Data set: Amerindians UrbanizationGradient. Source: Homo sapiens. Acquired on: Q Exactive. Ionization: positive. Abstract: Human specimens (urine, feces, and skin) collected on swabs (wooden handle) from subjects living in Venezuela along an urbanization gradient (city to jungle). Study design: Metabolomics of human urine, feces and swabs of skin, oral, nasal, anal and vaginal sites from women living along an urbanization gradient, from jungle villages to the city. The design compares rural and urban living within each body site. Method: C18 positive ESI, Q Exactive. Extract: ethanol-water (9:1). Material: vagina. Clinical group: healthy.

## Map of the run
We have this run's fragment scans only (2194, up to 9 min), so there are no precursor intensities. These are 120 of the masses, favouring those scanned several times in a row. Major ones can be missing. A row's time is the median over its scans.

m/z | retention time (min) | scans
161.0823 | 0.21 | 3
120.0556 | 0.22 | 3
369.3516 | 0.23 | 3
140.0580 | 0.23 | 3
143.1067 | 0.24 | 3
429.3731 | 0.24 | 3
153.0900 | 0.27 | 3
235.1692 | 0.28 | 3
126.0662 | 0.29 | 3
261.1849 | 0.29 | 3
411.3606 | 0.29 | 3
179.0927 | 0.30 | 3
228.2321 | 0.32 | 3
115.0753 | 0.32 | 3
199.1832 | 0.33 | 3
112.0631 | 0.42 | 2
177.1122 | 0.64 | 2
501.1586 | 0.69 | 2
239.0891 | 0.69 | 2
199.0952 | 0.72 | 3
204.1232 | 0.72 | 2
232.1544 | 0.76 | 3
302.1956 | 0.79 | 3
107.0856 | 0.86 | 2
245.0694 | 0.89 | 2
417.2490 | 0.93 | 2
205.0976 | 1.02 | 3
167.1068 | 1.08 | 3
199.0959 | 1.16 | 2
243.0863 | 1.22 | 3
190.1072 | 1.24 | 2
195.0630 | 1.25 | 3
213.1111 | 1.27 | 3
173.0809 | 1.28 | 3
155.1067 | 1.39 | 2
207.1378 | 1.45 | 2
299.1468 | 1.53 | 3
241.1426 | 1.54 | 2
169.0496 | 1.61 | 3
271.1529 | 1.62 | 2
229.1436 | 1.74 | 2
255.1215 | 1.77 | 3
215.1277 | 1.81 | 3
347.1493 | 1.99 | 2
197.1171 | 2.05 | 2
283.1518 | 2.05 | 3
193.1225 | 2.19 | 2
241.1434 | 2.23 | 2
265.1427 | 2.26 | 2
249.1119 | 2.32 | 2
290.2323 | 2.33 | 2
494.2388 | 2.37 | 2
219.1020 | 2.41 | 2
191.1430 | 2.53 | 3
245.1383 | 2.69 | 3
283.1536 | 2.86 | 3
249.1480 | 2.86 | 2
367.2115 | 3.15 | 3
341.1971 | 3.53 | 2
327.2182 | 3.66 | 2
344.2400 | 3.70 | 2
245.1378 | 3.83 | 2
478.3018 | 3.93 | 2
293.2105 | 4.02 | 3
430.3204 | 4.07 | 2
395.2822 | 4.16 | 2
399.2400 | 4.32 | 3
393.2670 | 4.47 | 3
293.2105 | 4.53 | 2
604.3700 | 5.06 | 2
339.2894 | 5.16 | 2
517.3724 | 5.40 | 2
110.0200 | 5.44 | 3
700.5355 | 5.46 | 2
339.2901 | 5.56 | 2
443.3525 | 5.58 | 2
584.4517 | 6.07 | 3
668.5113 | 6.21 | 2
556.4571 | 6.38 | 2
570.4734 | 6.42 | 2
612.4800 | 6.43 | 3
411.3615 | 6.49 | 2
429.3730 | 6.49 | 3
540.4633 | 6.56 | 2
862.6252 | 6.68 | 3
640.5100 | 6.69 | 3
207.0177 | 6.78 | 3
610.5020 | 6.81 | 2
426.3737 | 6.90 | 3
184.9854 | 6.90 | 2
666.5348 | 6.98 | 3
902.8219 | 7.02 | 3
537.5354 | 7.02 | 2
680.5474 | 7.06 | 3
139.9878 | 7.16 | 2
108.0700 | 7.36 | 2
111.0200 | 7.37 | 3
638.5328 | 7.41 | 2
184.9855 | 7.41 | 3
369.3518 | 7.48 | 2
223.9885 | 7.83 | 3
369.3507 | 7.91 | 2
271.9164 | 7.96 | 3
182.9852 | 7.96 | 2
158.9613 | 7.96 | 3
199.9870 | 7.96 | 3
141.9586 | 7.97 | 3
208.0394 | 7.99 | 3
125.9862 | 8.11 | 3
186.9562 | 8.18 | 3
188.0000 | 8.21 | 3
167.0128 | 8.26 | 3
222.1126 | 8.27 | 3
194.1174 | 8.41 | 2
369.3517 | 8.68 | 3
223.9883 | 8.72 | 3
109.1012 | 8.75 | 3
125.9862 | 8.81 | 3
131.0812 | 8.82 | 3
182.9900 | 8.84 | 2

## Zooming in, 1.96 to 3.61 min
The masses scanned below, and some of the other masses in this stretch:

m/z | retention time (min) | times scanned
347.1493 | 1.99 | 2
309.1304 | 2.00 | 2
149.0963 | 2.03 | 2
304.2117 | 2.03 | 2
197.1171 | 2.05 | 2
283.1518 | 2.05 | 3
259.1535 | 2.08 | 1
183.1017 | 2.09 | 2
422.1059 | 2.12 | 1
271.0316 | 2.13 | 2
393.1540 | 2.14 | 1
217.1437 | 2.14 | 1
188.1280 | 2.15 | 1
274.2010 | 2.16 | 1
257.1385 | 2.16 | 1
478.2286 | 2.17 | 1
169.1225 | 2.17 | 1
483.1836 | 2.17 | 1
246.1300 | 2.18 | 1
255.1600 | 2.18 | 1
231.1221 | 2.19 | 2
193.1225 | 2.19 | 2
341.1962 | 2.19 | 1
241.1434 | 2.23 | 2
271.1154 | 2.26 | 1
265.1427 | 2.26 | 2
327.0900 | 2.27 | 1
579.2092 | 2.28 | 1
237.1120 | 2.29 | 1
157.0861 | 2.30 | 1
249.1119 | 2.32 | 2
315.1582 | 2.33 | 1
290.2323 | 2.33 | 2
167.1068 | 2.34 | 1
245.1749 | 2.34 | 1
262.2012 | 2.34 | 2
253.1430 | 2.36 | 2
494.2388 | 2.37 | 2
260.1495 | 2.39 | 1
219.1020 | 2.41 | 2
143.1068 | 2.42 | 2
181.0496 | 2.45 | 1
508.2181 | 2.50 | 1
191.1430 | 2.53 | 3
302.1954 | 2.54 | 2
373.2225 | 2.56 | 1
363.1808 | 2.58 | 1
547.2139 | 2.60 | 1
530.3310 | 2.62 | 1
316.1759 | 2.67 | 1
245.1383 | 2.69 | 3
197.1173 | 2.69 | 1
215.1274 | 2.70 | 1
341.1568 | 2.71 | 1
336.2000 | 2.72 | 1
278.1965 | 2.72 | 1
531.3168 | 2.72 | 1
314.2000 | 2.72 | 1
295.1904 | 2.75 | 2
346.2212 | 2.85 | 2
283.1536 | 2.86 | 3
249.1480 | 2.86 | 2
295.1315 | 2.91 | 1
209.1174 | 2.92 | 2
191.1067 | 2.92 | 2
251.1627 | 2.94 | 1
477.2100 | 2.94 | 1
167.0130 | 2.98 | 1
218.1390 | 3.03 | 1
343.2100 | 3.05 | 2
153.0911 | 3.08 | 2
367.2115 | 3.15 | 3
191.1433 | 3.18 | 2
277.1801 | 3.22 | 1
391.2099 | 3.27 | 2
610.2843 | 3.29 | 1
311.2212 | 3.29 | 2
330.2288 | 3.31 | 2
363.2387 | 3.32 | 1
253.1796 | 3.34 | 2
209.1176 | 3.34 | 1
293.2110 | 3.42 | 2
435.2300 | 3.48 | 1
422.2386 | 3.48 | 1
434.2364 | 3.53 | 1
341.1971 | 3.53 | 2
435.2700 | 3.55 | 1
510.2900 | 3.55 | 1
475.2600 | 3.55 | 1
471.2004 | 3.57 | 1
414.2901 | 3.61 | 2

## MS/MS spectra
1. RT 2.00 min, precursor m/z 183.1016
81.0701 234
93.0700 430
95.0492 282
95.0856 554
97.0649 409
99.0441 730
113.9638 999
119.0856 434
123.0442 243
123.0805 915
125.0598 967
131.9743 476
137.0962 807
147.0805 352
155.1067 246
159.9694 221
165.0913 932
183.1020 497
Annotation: C10H15O3+; most likely C10H14O3 as [M+H]+. No structure assigned. (p = 0.83).
Assigned peaks:
81.0701 C6H9+ (C4H6O3 lost)
93.0700 C7H9+ (C3H6O3 lost)
95.0492 C6H7O+ (C4H8O2 lost)
95.0856 C7H11+ (C3H4O3 lost)
97.0649 C6H9O+ (C4H6O2 lost)
99.0441 C5H7O2+ (C5H8O lost)
119.0856 C9H11+ (CH2O2 + H2O lost)
123.0442 C7H7O2+ (C3H8O lost)
125.0598 C7H9O2+ (C3H6O lost)
137.0962 C9H13O+ (CH2O2 lost)
147.0805 C10H11O+ (2 H2O lost)
155.1067 C9H15O2+ (CO lost)
165.0913 C10H13O2+ (H2O lost)
183.1020 precursor

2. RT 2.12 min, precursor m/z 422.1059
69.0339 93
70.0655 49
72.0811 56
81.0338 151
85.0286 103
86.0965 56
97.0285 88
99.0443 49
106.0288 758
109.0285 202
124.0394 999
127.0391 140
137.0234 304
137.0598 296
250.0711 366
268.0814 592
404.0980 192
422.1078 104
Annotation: C19H20NO10+; most likely C19H19NO10 as [M+H]+. No structure assigned. (p = 0.99).
Assigned peaks:
69.0339 C4H5O+
70.0655 C4H8N+
72.0811 C4H10N+
81.0338 C5H5O+
85.0286 C4H5O2+
86.0965 C5H12N+
97.0285 C5H5O2+
99.0443 C5H7O2+
106.0288 C6H4NO+
109.0285 C6H5O2+
124.0394 C6H6NO2+
127.0391 C6H7O3+
137.0234 C7H5O3+
137.0598 C8H9O2+
250.0711 C12H12NO5+ (C7H8O5 lost)
268.0814 C12H14NO6+ (C7H6O4 lost)
404.0980 C19H18NO9+ (H2O lost)
422.1078 precursor

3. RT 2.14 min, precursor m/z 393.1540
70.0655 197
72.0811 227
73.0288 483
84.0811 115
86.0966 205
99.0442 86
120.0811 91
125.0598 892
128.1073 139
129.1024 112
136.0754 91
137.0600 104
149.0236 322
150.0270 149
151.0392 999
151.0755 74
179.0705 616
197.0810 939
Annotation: Possibly a dimer of the ion at 197.0810. Fragments with one fitting formula: 128.1073 C7H14NO+, 120.0811 C8H10N+, 86.0966 C5H12N+, 84.0811 C5H10N+, 73.0288 C3H5O2+, 72.0811 C4H10N+, 70.0655 C4H8N+. Possible markers: 70.0655 (proline immonium).

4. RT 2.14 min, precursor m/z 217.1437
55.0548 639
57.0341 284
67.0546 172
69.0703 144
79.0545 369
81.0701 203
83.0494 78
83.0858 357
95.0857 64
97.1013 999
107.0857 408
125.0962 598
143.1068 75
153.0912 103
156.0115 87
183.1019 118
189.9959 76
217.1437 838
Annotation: Tentatively the lipid MG 8:1 (C11H20O4, [M+H]+). (p = 0.54).
Assigned peaks:
55.0548 C4H7+ (C7H14O4 lost)
57.0341 C3H5O+ (C8H16O3 lost)
67.0546 C5H7+ (C6H14O4 lost)
69.0703 C5H9+ (C6H12O4 lost)
79.0545 C6H7+
81.0701 C6H9+ (C5H12O4 lost)
83.0494 C5H7O+ (C6H14O3 lost)
83.0858 C6H11+ (C5H10O4 lost)
95.0857 C7H11+ (C4H10O4 lost)
97.1013 C7H13+ (C4H8O4 lost)
107.0857 C8H11+
143.1068 C8H15O2+ (C3H6O2 lost)
153.0912 C9H13O2+
183.1019 C10H15O3+
217.1437 precursor

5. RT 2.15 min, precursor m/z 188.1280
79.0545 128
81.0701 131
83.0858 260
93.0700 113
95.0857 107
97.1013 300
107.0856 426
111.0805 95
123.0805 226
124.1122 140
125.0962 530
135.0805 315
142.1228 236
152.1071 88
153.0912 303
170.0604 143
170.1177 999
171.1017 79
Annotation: Tentatively 9-amino-9-oxononanoic acid, NC(=O)CCCCCCCC(=O)O (C9H17NO3, [M+H]+). (p = 0.51). Class: Fatty Acyls.
Possible structures for C9H17NO3 [M+H]+ (probability):
0.51 9-amino-9-oxononanoic acid, NC(=O)CCCCCCCC(=O)O
0.07 8-amino-7-oxononanoic acid, CC(N)C(=O)CCCCCC(=O)O
0.05 8-amino-2-methyl-8-oxooctanoic acid, CC(CCCCCC(N)=O)C(=O)O
0.37 other
Assigned peaks:
79.0545 C6H7+
81.0701 C6H9+ (C3H9NO3 lost)
83.0858 C6H11+ (C3H7NO3 lost)
93.0700 C7H9+
95.0857 C7H11+ (C2H7NO3 lost)
97.1013 C7H13+ (C2H5NO3 lost)
107.0856 C8H11+
111.0805 C7H11O+ (C2H7NO2 lost)
124.1122 C8H14N+ (CH2O2 + H2O lost)
135.0805 C9H11O+ (2 H2O + NH3 lost)
142.1228 C8H16NO+ (CH2O2 lost)
152.1071 C9H14NO+ (2 H2O lost)
153.0912 C9H13O2+ (H2O + NH3 lost)
170.1177 C9H16NO2+ (H2O lost)
171.1017 C9H15O3+ (NH3 lost)

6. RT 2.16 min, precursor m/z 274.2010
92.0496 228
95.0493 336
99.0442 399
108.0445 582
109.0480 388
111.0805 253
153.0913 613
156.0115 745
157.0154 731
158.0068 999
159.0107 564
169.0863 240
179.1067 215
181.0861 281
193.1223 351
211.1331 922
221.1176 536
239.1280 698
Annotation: Tentative composition C14H28NO4+. A better scan would help confirm this.

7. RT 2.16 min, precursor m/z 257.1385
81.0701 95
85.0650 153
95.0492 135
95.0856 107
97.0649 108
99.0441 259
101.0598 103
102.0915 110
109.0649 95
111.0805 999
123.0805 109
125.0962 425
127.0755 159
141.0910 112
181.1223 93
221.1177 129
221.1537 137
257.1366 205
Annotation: Tentative composition C13H21O5+. A better scan would help confirm this. (p = 0.74).
Assigned peaks:
81.0701 C6H9+ (C7H12O5 lost)
85.0650 C5H9O+ (C8H12O4 lost)
95.0492 C6H7O+ (C7H14O4 lost)
95.0856 C7H11+ (C6H10O5 lost)
97.0649 C6H9O+ (C7H12O4 lost)
99.0441 C5H7O2+ (C8H14O3 lost)
101.0598 C5H9O2+ (C8H12O3 lost)
109.0649 C7H9O+ (C6H12O4 lost)
111.0805 C7H11O+ (C6H10O4 lost)
127.0755 C7H11O2+ (C6H10O3 lost)
141.0910 C8H13O2+ (C5H8O3 lost)
181.1223 C11H17O2+ (C2H4O3 lost)
221.1177 C13H17O3+ (2 H2O lost)
257.1366 precursor

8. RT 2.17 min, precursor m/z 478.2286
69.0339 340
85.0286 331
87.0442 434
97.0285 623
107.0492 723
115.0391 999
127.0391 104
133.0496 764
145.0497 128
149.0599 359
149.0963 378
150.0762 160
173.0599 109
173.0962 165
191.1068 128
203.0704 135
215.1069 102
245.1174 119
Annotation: [M+NH4]+ of C21H32O11; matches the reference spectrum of CC(CCc1ccc(O)cc1)OC1OC(COC2OCC(O)(CO)C2O)C(O)C(O)C1O. A positional isomer or stereoisomer could give the same spectrum. Belongs to Lipids and lipid-like molecules / Fatty Acyls.
Assigned peaks:
69.0339 C4H5O+
85.0286 C4H5O2+
87.0442 C4H7O2+
97.0285 C5H5O2+
107.0492 C7H7O+
115.0391 C5H7O3+
127.0391 C6H7O3+
133.0496 C5H9O4+
145.0497 C6H9O4+
149.0599 C9H9O2+
149.0963 C10H13O+
150.0762 C5H12NO4+
173.0599 C11H9O2+
173.0962 C12H13O+
191.1068 C12H15O2+
203.0704 C12H11O3+
215.1069 C14H15O2+
245.1174 C15H17O3+

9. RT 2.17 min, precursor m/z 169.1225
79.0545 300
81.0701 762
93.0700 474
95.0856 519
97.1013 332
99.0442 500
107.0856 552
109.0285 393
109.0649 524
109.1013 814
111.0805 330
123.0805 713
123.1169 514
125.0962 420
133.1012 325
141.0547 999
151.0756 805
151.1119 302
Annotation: C10H17O2+; most likely C10H16O2 as [M+H]+. No structure assigned. (p = 0.98).
Assigned peaks:
79.0545 C6H7+ (C4H10O2 lost)
81.0701 C6H9+ (C4H8O2 lost)
93.0700 C7H9+ (C3H8O2 lost)
95.0856 C7H11+ (C3H6O2 lost)
97.1013 C7H13+ (C3H4O2 lost)
99.0442 C5H7O2+ (C5H10 lost)
107.0856 C8H11+ (C2H6O2 lost)
109.0649 C7H9O+ (C3H8O lost)
109.1013 C8H13+ (C2H4O2 lost)
111.0805 C7H11O+ (C3H6O lost)
123.1169 C9H15+ (CH2O2 lost)
151.1119 C10H15O+ (H2O lost)

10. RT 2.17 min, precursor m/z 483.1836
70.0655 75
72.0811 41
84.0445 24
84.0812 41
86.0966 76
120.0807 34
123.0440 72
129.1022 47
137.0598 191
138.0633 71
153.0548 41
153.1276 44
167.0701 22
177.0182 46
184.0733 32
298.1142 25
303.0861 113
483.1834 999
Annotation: Appears at about the same time as scan 8, and the two masses fit one molecule, C21H32O11, as [M+NH4]+ there and [M+Na]+ here. From this scan alone: Fragments with one fitting formula: 120.0807 C8H10N+, 86.0966 C5H12N+, 84.0812 C5H10N+, 84.0445 C4H6NO+, 72.0811 C4H10N+, 70.0655 C4H8N+. Possible markers: 120.0807 (phenylalanine immonium), 84.0812 (lysine or pipecolate immonium), 70.0655 (proline immonium).

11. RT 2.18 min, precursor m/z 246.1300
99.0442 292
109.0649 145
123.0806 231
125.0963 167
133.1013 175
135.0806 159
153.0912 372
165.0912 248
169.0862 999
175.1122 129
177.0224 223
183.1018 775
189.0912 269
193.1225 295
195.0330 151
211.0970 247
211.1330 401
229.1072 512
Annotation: Unknown.

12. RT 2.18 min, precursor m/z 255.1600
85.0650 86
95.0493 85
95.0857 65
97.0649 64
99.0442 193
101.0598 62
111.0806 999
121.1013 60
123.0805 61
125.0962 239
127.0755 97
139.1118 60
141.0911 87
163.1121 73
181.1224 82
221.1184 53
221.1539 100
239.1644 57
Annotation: Tentative composition C14H23O4+. A better scan would help confirm this. (p = 0.85).
Assigned peaks:
85.0650 C5H9O+ (C9H14O3 lost)
95.0493 C6H7O+ (C8H16O3 lost)
95.0857 C7H11+ (C7H12O4 lost)
97.0649 C6H9O+ (C8H14O3 lost)
99.0442 C5H7O2+ (C9H16O2 lost)
101.0598 C5H9O2+ (C9H14O2 lost)
111.0806 C7H11O+ (C7H12O3 lost)
127.0755 C7H11O2+ (C7H12O2 lost)
139.1118 C9H15O+ (C5H8O3 lost)
141.0911 C8H13O2+ (C6H10O2 lost)
163.1121 C11H15O+ (C3H8O3 lost)
181.1224 C11H17O2+ (C3H6O2 lost)
221.1184 C13H17O3+

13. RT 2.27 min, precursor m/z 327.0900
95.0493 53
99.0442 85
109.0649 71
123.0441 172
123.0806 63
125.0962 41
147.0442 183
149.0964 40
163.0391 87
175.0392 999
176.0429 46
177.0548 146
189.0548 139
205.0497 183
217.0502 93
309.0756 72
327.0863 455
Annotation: Ranked ion formulas (unconfirmed): C15H19O6S+ 0.82. Top candidate: [M+H]+ of C15H18O6S. If C15H19O6S+: fragment formulas: 217.0502 C12H9O4+, 205.0497 C11H9O4+, 189.0548 C11H9O3+, 177.0548 C10H9O3+, 175.0392 C10H7O3+, 163.0391 C9H7O3+, 149.0964 C10H13O+, 147.0442 C9H7O2+, 123.0441 C7H7O2+, 109.0649 C7H9O+, 99.0442 C5H7O2+, 95.0493 C6H7O+.

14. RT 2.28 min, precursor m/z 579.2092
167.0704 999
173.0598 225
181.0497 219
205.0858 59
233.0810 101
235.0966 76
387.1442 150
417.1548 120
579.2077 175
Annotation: Composition C28H35O13+; not identified further. (p = 1.00). Class: Lignan glycosides.
Possible structures for C28H36O14 [M+H-H2O]+ (probability):
0.15 COc1cc(C2OCC3(OC4OC(CO)C(O)C(O)C4O)C(c4cc(OC)c(O)c(OC)c4)OCC23)cc(OC)c1O
0.85 other
Assigned peaks:
167.0704 C9H11O3+
173.0598 C11H9O2+
181.0497 C9H9O4+
205.0858 C12H13O3+
233.0810 C13H13O4+
235.0966 C13H15O4+
387.1442 C21H23O7+ (C7H12O6 lost)
417.1548 C22H25O8+ (C6H10O5 lost)
579.2077 precursor

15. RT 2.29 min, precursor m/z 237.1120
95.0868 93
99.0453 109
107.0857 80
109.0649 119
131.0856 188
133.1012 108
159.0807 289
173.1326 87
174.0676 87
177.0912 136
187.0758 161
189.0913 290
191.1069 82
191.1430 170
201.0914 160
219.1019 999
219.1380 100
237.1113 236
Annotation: Composition C13H17O4+; not identified further. (p = 0.99).
Assigned peaks:
107.0857 C8H11+ (C5H6O4 lost)
109.0649 C7H9O+ (C6H8O3 lost)
131.0856 C10H11+ (C3H6O4 lost)
159.0807 C11H11O+ (C2H6O3 lost)
177.0912 C11H13O2+ (C2H4O2 lost)
187.0758 C12H11O2+
189.0913 C12H13O2+ (CH4O2 lost)
191.1069 C12H15O2+ (CH2O2 lost)
201.0914 C13H13O2+ (2 H2O lost)
219.1019 C13H15O3+ (H2O lost)
237.1113 precursor

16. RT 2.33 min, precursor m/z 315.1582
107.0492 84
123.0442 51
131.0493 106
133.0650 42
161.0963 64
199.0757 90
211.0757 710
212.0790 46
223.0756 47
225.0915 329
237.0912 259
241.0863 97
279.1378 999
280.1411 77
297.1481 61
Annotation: Composition C19H23O4+; not identified further. (p = 1.00).
Assigned peaks:
107.0492 C7H7O+
123.0442 C7H7O2+ (C12H16O2 lost)
131.0493 C9H7O+ (C10H16O3 lost)
133.0650 C9H9O+ (C10H14O3 lost)
161.0963 C11H13O+ (C8H10O3 lost)
199.0757 C13H11O2+ (C6H12O2 lost)
211.0757 C14H11O2+ (C5H12O2 lost)
225.0915 C15H13O2+ (C4H10O2 lost)
237.0912 C16H13O2+
241.0863 C15H13O3+ (C4H10O lost)
279.1378 C19H19O2+ (2 H2O lost)
297.1481 C19H21O3+ (H2O lost)

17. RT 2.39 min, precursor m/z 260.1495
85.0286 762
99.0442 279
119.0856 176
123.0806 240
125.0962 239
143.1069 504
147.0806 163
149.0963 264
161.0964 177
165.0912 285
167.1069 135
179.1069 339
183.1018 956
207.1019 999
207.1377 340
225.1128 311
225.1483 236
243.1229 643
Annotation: Level 3: CAR 5:1;O | C12H21NO5 | [M+H]+.
Assigned peaks:
85.0286 C4H5O2+ (C8H17NO3 lost)
99.0442 C5H7O2+ (C7H15NO3 lost)
119.0856 C9H11+
143.1069 C8H15O2+ (C4H7NO3 lost)
147.0806 C10H11O+
149.0963 C10H13O+
161.0964 C11H13O+
165.0912 C10H13O2+
167.1069 C10H15O2+ (C2H7NO3 lost)
179.1069 C11H15O2+
183.1018 C10H15O3+ (C2H7NO2 lost)
207.1019 C12H15O3+ (2 H2O + NH3 lost)
225.1128 C12H17O4+ (H2O + NH3 lost)
243.1229 C12H19O5+ (NH3 lost)

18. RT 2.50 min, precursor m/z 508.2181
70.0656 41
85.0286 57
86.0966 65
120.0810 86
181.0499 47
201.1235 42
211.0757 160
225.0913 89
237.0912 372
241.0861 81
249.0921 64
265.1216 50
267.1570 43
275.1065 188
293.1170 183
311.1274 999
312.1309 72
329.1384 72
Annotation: C25H34NO10+; most likely C25H30O10 as [M+NH4]+. No structure assigned. (p = 0.99). Class: Diarylheptanoids.
Assigned peaks:
85.0286 C4H5O2+
181.0499 C9H9O4+
211.0757 C14H11O2+
225.0913 C15H13O2+
237.0912 C16H13O2+
241.0861 C15H13O3+
249.0921 C17H13O2+
265.1216 C18H17O2+
275.1065 C19H15O2+
311.1274 C19H19O4+ (C6H15NO6 lost)
329.1384 C19H21O5+ (C6H13NO5 lost)

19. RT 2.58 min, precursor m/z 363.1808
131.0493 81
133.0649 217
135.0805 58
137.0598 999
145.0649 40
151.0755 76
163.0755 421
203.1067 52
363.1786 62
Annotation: [M+H]+ of C20H26O6. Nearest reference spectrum Secoisolariciresinol, COc1cc(CC(CO)C(CO)Cc2ccc(O)c(OC)c2)ccc1O; the fit is partial, so an isomer is as likely. (Dibenzylbutane lignans).
Assigned peaks:
131.0493 C9H7O+
133.0649 C9H9O+
135.0805 C9H11O+
137.0598 C8H9O2+
145.0649 C10H9O+
151.0755 C9H11O2+
163.0755 C10H11O2+
203.1067 C13H15O2+ (C7H12O4 lost)
363.1786 precursor

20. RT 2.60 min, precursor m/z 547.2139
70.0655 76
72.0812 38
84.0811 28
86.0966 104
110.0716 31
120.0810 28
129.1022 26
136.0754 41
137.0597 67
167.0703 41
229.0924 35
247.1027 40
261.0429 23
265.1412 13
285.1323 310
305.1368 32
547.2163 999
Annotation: Fragments with one fitting formula: 120.0810 C8H10N+, 86.0966 C5H12N+, 84.0811 C5H10N+, 72.0812 C4H10N+, 70.0655 C4H8N+. Possible markers: 86.0966 (leucine or isoleucine immonium), 70.0655 (proline immonium).

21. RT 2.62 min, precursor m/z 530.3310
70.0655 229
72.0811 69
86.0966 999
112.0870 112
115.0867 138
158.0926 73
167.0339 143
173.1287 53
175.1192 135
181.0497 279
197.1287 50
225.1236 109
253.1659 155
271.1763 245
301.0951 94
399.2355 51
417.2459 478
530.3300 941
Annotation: C23H44N7O7+; most likely C23H43N7O7 as [M+H]+. No structure assigned. (p = 0.95).
Assigned peaks:
70.0655 C4H8N+
72.0811 C4H10N+
86.0966 C5H12N+
112.0870 C5H10N3+
115.0867 C5H11N2O+
158.0926 C6H12N3O2+
167.0339 C8H7O4+
173.1287 C8H17N2O2+
175.1192 C6H15N4O2+
181.0497 C9H9O4+
197.1287 C10H17N2O2+
225.1236 C11H17N2O3+
271.1763 C12H23N4O3+
399.2355 C17H31N6O5+ (C6H13NO2 lost)
417.2459 C17H33N6O6+ (C6H11NO lost)
530.3300 precursor

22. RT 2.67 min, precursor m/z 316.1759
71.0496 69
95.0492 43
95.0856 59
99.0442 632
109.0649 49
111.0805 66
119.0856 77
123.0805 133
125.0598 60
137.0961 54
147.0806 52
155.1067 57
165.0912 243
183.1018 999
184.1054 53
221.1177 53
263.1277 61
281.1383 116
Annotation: Composition C15H26NO6+; not identified further. (p = 1.00).
Assigned peaks:
71.0496 C4H7O+
95.0492 C6H7O+
95.0856 C7H11+
99.0442 C5H7O2+
109.0649 C7H9O+
111.0805 C7H11O+
119.0856 C9H11+ (C6H15NO6 lost)
125.0598 C7H9O2+ (C8H17NO4 lost)
137.0961 C9H13O+ (C6H13NO5 lost)
147.0806 C10H11O+
155.1067 C9H15O2+ (C6H11NO4 lost)
165.0912 C10H13O2+ (C5H13NO4 lost)
183.1018 C10H15O3+ (C5H11NO3 lost)
221.1177 C13H17O3+
263.1277 C15H19O4+ (2 H2O + NH3 lost)
281.1383 C15H21O5+ (H2O + NH3 lost)

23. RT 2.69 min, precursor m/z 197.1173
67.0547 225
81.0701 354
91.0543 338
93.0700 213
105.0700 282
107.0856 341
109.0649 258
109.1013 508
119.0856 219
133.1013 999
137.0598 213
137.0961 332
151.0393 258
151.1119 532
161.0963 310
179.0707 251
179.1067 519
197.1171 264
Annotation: Composition C11H17O3+; not identified further. (p = 1.00).
Possible structures for C11H16O3 [M+H]+ (probability):
0.16 Loliolide, CC1(C)CC(O)CC2(C)OC(=O)C=C12
0.04 1-oxacyclododec-9-ene-2,12-dione, O=C1CC=CCCCCCCC(=O)O1
0.80 other
Assigned peaks:
67.0547 C5H7+ (C6H10O3 lost)
81.0701 C6H9+ (C5H8O3 lost)
91.0543 C7H7+ (C4H10O3 lost)
93.0700 C7H9+ (C4H8O3 lost)
105.0700 C8H9+ (C3H8O3 lost)
107.0856 C8H11+ (C3H6O3 lost)
109.0649 C7H9O+ (C4H8O2 lost)
109.1013 C8H13+ (C3H4O3 lost)
119.0856 C9H11+ (C2H6O3 lost)
137.0598 C8H9O2+ (C3H8O lost)
137.0961 C9H13O+ (C2H4O2 lost)
151.1119 C10H15O+ (CH2O2 lost)
161.0963 C11H13O+ (2 H2O lost)
179.1067 C11H15O2+ (H2O lost)
197.1171 precursor

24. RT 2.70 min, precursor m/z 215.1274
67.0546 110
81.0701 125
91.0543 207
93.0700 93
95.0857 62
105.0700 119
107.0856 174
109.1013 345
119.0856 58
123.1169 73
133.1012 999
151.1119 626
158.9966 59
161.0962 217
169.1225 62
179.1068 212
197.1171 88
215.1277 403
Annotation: Tentatively the lipid FA 11:2;O2 (C11H18O4, [M+H]+). (p = 0.60).
Assigned peaks:
67.0546 C5H7+ (C6H12O4 lost)
81.0701 C6H9+ (C5H10O4 lost)
91.0543 C7H7+
93.0700 C7H9+ (C4H10O4 lost)
95.0857 C7H11+ (C4H8O4 lost)
105.0700 C8H9+
107.0856 C8H11+ (C3H8O4 lost)
109.1013 C8H13+ (C3H6O4 lost)
119.0856 C9H11+
123.1169 C9H15+ (C2H4O4 lost)
151.1119 C10H15O+ (CH2O2 + H2O lost)
161.0962 C11H13O+ (3 H2O lost)
169.1225 C10H17O2+ (CH2O2 lost)
179.1068 C11H15O2+ (2 H2O lost)
197.1171 C11H17O3+ (H2O lost)
215.1277 precursor

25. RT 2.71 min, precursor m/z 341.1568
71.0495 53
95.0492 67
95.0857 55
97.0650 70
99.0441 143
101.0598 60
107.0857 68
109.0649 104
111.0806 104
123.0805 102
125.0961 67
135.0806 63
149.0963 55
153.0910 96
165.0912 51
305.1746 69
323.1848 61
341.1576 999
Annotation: C15H26NaO7+; most likely C15H26O7 as [M+Na]+. No structure assigned. Another ion of the same compound would help confirm this. (p = 0.93).
Assigned peaks:
71.0495 C4H7O+
95.0492 C6H7O+
95.0857 C7H11+
97.0650 C6H9O+
99.0441 C5H7O2+
101.0598 C5H9O2+
107.0857 C8H11+
109.0649 C7H9O+
111.0806 C7H11O+
135.0806 C9H11O+
149.0963 C10H13O+
153.0910 C9H13O2+ (C6H13NaO5 lost)
165.0912 C10H13O2+
341.1576 precursor

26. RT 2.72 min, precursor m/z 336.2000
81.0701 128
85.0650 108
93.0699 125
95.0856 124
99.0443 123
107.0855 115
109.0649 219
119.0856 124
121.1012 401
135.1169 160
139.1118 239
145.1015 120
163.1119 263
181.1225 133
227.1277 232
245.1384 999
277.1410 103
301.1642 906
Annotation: C15H30NO7+; most likely C15H26O7 as [M+NH4]+. No structure assigned. (p = 0.97).
Assigned peaks:
81.0701 C6H9+
85.0650 C5H9O+
93.0699 C7H9+
95.0856 C7H11+
99.0443 C5H7O2+
107.0855 C8H11+
109.0649 C7H9O+
119.0856 C9H11+
135.1169 C10H15+
139.1118 C9H15O+ (C6H15NO6 lost)
145.1015 C11H13+
163.1119 C11H15O+
181.1225 C11H17O2+
227.1277 C12H19O4+
245.1384 C12H21O5+ (C3H9NO2 lost)
301.1642 C15H25O6+ (H2O + NH3 lost)

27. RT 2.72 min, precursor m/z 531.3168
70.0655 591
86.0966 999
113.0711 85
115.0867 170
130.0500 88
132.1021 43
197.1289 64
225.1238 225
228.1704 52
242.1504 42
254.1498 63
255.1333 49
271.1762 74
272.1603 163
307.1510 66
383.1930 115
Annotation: Fragments with one fitting formula: 130.0500 C5H8NO3+, 115.0867 C5H11N2O+, 113.0711 C5H9N2O+, 86.0966 C5H12N+, 70.0655 C4H8N+. Possible markers: 86.0966 (leucine or isoleucine immonium), 70.0655 (proline immonium).

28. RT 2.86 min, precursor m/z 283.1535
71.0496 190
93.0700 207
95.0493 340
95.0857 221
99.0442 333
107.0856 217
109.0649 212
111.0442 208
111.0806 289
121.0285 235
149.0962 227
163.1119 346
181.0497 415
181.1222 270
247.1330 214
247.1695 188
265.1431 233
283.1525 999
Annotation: Tentative composition C15H23O5+. (p = 0.78).
Assigned peaks:
71.0496 C4H7O+
93.0700 C7H9+ (C8H14O5 lost)
95.0493 C6H7O+ (C9H16O4 lost)
95.0857 C7H11+ (C8H12O5 lost)
99.0442 C5H7O2+ (C10H16O3 lost)
107.0856 C8H11+ (C7H12O5 lost)
109.0649 C7H9O+ (C8H14O4 lost)
111.0442 C6H7O2+ (C9H16O3 lost)
111.0806 C7H11O+ (C8H12O4 lost)
121.0285 C7H5O2+ (C8H18O3 lost)
149.0962 C10H13O+ (C5H10O4 lost)
163.1119 C11H15O+ (C4H8O4 lost)
181.0497 C9H9O4+ (C6H14O lost)
181.1222 C11H17O2+ (C4H6O3 lost)
247.1330 C15H19O3+ (2 H2O lost)
265.1431 C15H21O4+ (H2O lost)
283.1525 precursor

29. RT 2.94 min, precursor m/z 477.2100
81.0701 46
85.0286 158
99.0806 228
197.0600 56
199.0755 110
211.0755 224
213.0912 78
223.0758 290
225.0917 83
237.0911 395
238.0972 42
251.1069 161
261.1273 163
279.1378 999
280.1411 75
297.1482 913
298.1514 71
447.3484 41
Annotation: C25H33O9+; most likely C25H32O9 as [M+H]+. No structure assigned. (p = 1.00).
Assigned peaks:
81.0701 C6H9+
85.0286 C4H5O2+
99.0806 C6H11O+
197.0600 C13H9O2+
199.0755 C13H11O2+
211.0755 C14H11O2+
213.0912 C14H13O2+
223.0758 C15H11O2+
225.0917 C15H13O2+
237.0911 C16H13O2+
251.1069 C17H15O2+
261.1273 C19H17O+
279.1378 C19H19O2+ (C6H14O7 lost)
297.1482 C19H21O3+ (C6H12O6 lost)

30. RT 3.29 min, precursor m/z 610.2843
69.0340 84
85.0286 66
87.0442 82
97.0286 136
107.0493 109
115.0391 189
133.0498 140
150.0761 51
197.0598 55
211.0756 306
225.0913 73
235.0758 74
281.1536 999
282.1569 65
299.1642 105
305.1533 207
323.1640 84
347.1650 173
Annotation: Tentatively Aceroside III, OCC1(O)COC(OCC2OC(OC3CCCCc4ccc(O)c(c4)Oc4ccc(cc4)CC3)C(O)C(O)C2O)C1O or a related isomer (C30H40O12, [M+NH4]+). (p = 0.52).
Possible structures for C30H40O12 [M+NH4]+ (probability):
0.34 Aceroside III, OCC1(O)COC(OCC2OC(OC3CCCCc4ccc(O)c(c4)Oc4ccc(cc4)CC3)C(O)C(O)C2O)C1O
0.13 OCC1(O)COC(OCC2OC(OC3CCCCc4ccc(O)c(c4)Oc4cccc(c4)CC3)C(O)C(O)C2O)C1O
0.53 other
Assigned peaks:
69.0340 C4H5O+
85.0286 C4H5O2+
87.0442 C4H7O2+
97.0286 C5H5O2+
107.0493 C7H7O+
115.0391 C5H7O3+
133.0498 C5H9O4+
150.0761 C5H12NO4+
197.0598 C13H9O2+
211.0756 C14H11O2+
225.0913 C15H13O2+
235.0758 C16H11O2+
281.1536 C19H21O2+
299.1642 C19H23O3+
305.1533 C21H21O2+
323.1640 C21H23O3+

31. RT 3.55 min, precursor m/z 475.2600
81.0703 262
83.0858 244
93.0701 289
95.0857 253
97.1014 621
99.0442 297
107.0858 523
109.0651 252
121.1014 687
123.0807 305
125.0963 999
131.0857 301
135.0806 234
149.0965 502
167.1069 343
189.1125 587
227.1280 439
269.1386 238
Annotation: Fragments with one fitting formula: 149.0965 C10H13O+, 131.0857 C10H11+, 109.0651 C7H9O+, 107.0858 C8H11+, 99.0442 C5H7O2+, 97.1014 C7H13+, 95.0857 C7H11+, 93.0701 C7H9+, 83.0858 C6H11+, 81.0703 C6H9+. Ranked ion formulas (unconfirmed): C27H40O5P+ 0.50; C29H35N2O4+ 0.35.

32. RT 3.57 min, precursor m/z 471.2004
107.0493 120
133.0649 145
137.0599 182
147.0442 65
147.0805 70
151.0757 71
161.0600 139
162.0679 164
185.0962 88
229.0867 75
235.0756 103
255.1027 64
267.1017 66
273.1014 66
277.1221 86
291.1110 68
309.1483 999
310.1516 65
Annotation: Tentative composition C26H31O8+. (p = 0.75).
Assigned peaks:
107.0493 C7H7O+
133.0649 C9H9O+
137.0599 C8H9O2+
147.0442 C9H7O2+
147.0805 C10H11O+
151.0757 C9H11O2+
161.0600 C10H9O2+
162.0679 C10H10O2+•
185.0962 C13H13O+
229.0867 C14H13O3+
235.0756 C16H11O2+
255.1027 C16H15O3+
267.1017 C17H15O3+
277.1221 C19H17O2+ (C7H14O6 lost)
309.1483 C20H21O3+ (C6H10O5 lost)

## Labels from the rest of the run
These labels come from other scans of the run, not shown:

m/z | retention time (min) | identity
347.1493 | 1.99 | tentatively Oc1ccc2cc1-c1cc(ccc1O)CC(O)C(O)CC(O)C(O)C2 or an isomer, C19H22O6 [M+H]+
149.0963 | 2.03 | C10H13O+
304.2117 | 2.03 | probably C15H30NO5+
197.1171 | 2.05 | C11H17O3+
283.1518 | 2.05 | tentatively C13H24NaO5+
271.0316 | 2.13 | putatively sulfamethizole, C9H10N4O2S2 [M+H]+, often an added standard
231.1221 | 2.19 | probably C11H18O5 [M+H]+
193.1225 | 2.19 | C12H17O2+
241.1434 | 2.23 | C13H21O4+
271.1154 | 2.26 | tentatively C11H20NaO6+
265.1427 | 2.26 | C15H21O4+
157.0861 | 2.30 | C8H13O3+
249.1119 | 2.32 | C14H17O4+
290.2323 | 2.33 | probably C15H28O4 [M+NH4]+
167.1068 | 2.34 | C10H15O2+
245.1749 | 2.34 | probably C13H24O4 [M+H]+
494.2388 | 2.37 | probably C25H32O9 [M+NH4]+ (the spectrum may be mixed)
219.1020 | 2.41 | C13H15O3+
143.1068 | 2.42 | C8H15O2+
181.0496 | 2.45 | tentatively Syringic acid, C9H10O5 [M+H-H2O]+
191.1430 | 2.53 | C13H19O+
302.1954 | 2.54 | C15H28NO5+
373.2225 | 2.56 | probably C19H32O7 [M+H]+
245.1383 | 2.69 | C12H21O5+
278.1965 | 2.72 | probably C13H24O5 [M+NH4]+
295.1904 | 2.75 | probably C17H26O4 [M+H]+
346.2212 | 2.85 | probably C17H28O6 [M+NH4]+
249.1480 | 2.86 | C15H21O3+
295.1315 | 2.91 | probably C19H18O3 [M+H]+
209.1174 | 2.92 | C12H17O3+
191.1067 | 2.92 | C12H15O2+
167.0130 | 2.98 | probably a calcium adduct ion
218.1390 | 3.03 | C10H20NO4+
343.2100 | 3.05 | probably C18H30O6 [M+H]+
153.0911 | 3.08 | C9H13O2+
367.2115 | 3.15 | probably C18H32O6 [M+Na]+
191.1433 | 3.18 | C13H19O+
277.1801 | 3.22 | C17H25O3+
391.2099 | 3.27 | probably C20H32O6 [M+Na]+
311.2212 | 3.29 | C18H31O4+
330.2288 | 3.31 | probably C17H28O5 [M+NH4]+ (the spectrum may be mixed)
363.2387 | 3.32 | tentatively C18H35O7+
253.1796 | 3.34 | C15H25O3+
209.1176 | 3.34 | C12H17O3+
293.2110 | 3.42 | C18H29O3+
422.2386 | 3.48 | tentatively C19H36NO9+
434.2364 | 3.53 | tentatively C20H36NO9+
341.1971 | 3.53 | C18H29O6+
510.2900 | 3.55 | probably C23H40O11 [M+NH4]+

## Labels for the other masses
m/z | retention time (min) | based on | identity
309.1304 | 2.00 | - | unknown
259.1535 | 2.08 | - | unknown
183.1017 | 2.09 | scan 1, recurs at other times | probably C10H14O3 [M+H]+ (perhaps background, or a peak's tail)
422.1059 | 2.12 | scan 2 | probably C19H19NO10 [M+H]+
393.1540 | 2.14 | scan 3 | unknown
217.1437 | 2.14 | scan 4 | tentatively MG 8:1, C11H20O4 [M+H]+
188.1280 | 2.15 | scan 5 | tentatively 9-amino-9-oxononanoic acid, C9H17NO3 [M+H]+
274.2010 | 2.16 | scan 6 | tentatively C14H28NO4+
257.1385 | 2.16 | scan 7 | tentatively C13H21O5+
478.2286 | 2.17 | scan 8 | putatively CC(CCc1ccc(O)cc1)OC1OC(COC2OCC(O)(CO)C2O)C(O)C(O)C1O or an isomer, C21H32O11 [M+NH4]+
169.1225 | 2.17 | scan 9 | probably C10H16O2 [M+H]+
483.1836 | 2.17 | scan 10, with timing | probably [M+Na]+ of the molecule that gives 478.2286 (C21H32O11)
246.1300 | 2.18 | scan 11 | unknown
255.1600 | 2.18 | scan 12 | tentatively C14H23O4+
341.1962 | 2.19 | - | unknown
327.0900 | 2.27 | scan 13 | unknown
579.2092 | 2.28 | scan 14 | C28H35O13+
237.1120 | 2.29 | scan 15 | C13H17O4+
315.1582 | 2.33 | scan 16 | C19H23O4+
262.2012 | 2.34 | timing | probably [M+NH4]+ of the molecule that gives 245.1749 (C13H24O4)
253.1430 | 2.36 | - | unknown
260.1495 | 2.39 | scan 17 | CAR 5:1;O, C12H21NO5 [M+H]+
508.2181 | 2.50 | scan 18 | probably C25H30O10 [M+NH4]+
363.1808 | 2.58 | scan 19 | tentatively Secoisolariciresinol or an isomer, C20H26O6 [M+H]+
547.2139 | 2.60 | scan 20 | unknown
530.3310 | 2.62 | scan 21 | probably C23H43N7O7 [M+H]+
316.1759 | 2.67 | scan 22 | C15H26NO6+
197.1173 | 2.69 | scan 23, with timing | probably [M+H-H2O]+ of the molecule that gives 215.1274 (tentatively FA 11:2;O2)
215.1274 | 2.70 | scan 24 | tentatively FA 11:2;O2, C11H18O4 [M+H]+
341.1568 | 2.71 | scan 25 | probably C15H26O7 [M+Na]+
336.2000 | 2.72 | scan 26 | probably C15H26O7 [M+NH4]+
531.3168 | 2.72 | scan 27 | unknown
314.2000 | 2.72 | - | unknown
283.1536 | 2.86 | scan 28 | tentatively C15H23O5+
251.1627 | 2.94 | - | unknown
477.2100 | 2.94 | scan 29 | probably C25H32O9 [M+H]+
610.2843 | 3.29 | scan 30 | tentatively Aceroside III or an isomer, C30H40O12 [M+NH4]+
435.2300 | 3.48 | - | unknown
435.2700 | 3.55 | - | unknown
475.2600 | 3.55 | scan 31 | unknown
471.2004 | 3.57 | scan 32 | tentatively C26H31O8+
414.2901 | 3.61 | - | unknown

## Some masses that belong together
- At 2.17 min, 2 masses probably come from one molecule, putatively CC(CCc1ccc(O)cc1)OC1OC(COC2OCC(O)(CO)C2O)C(O)C(O)C1O or an isomer (C21H32O11): 478.2286 [M+NH4]+ and 483.1836 [M+Na]+.
- At 2.34 min, 2 masses probably come from one molecule, C13H24O4: 245.1749 [M+H]+ and 262.2012 [M+NH4]+.
- At 2.70 min, 2 masses probably come from one molecule, tentatively FA 11:2;O2 (C11H18O4): 215.1274 [M+H]+ and 197.1173 [M+H-H2O]+.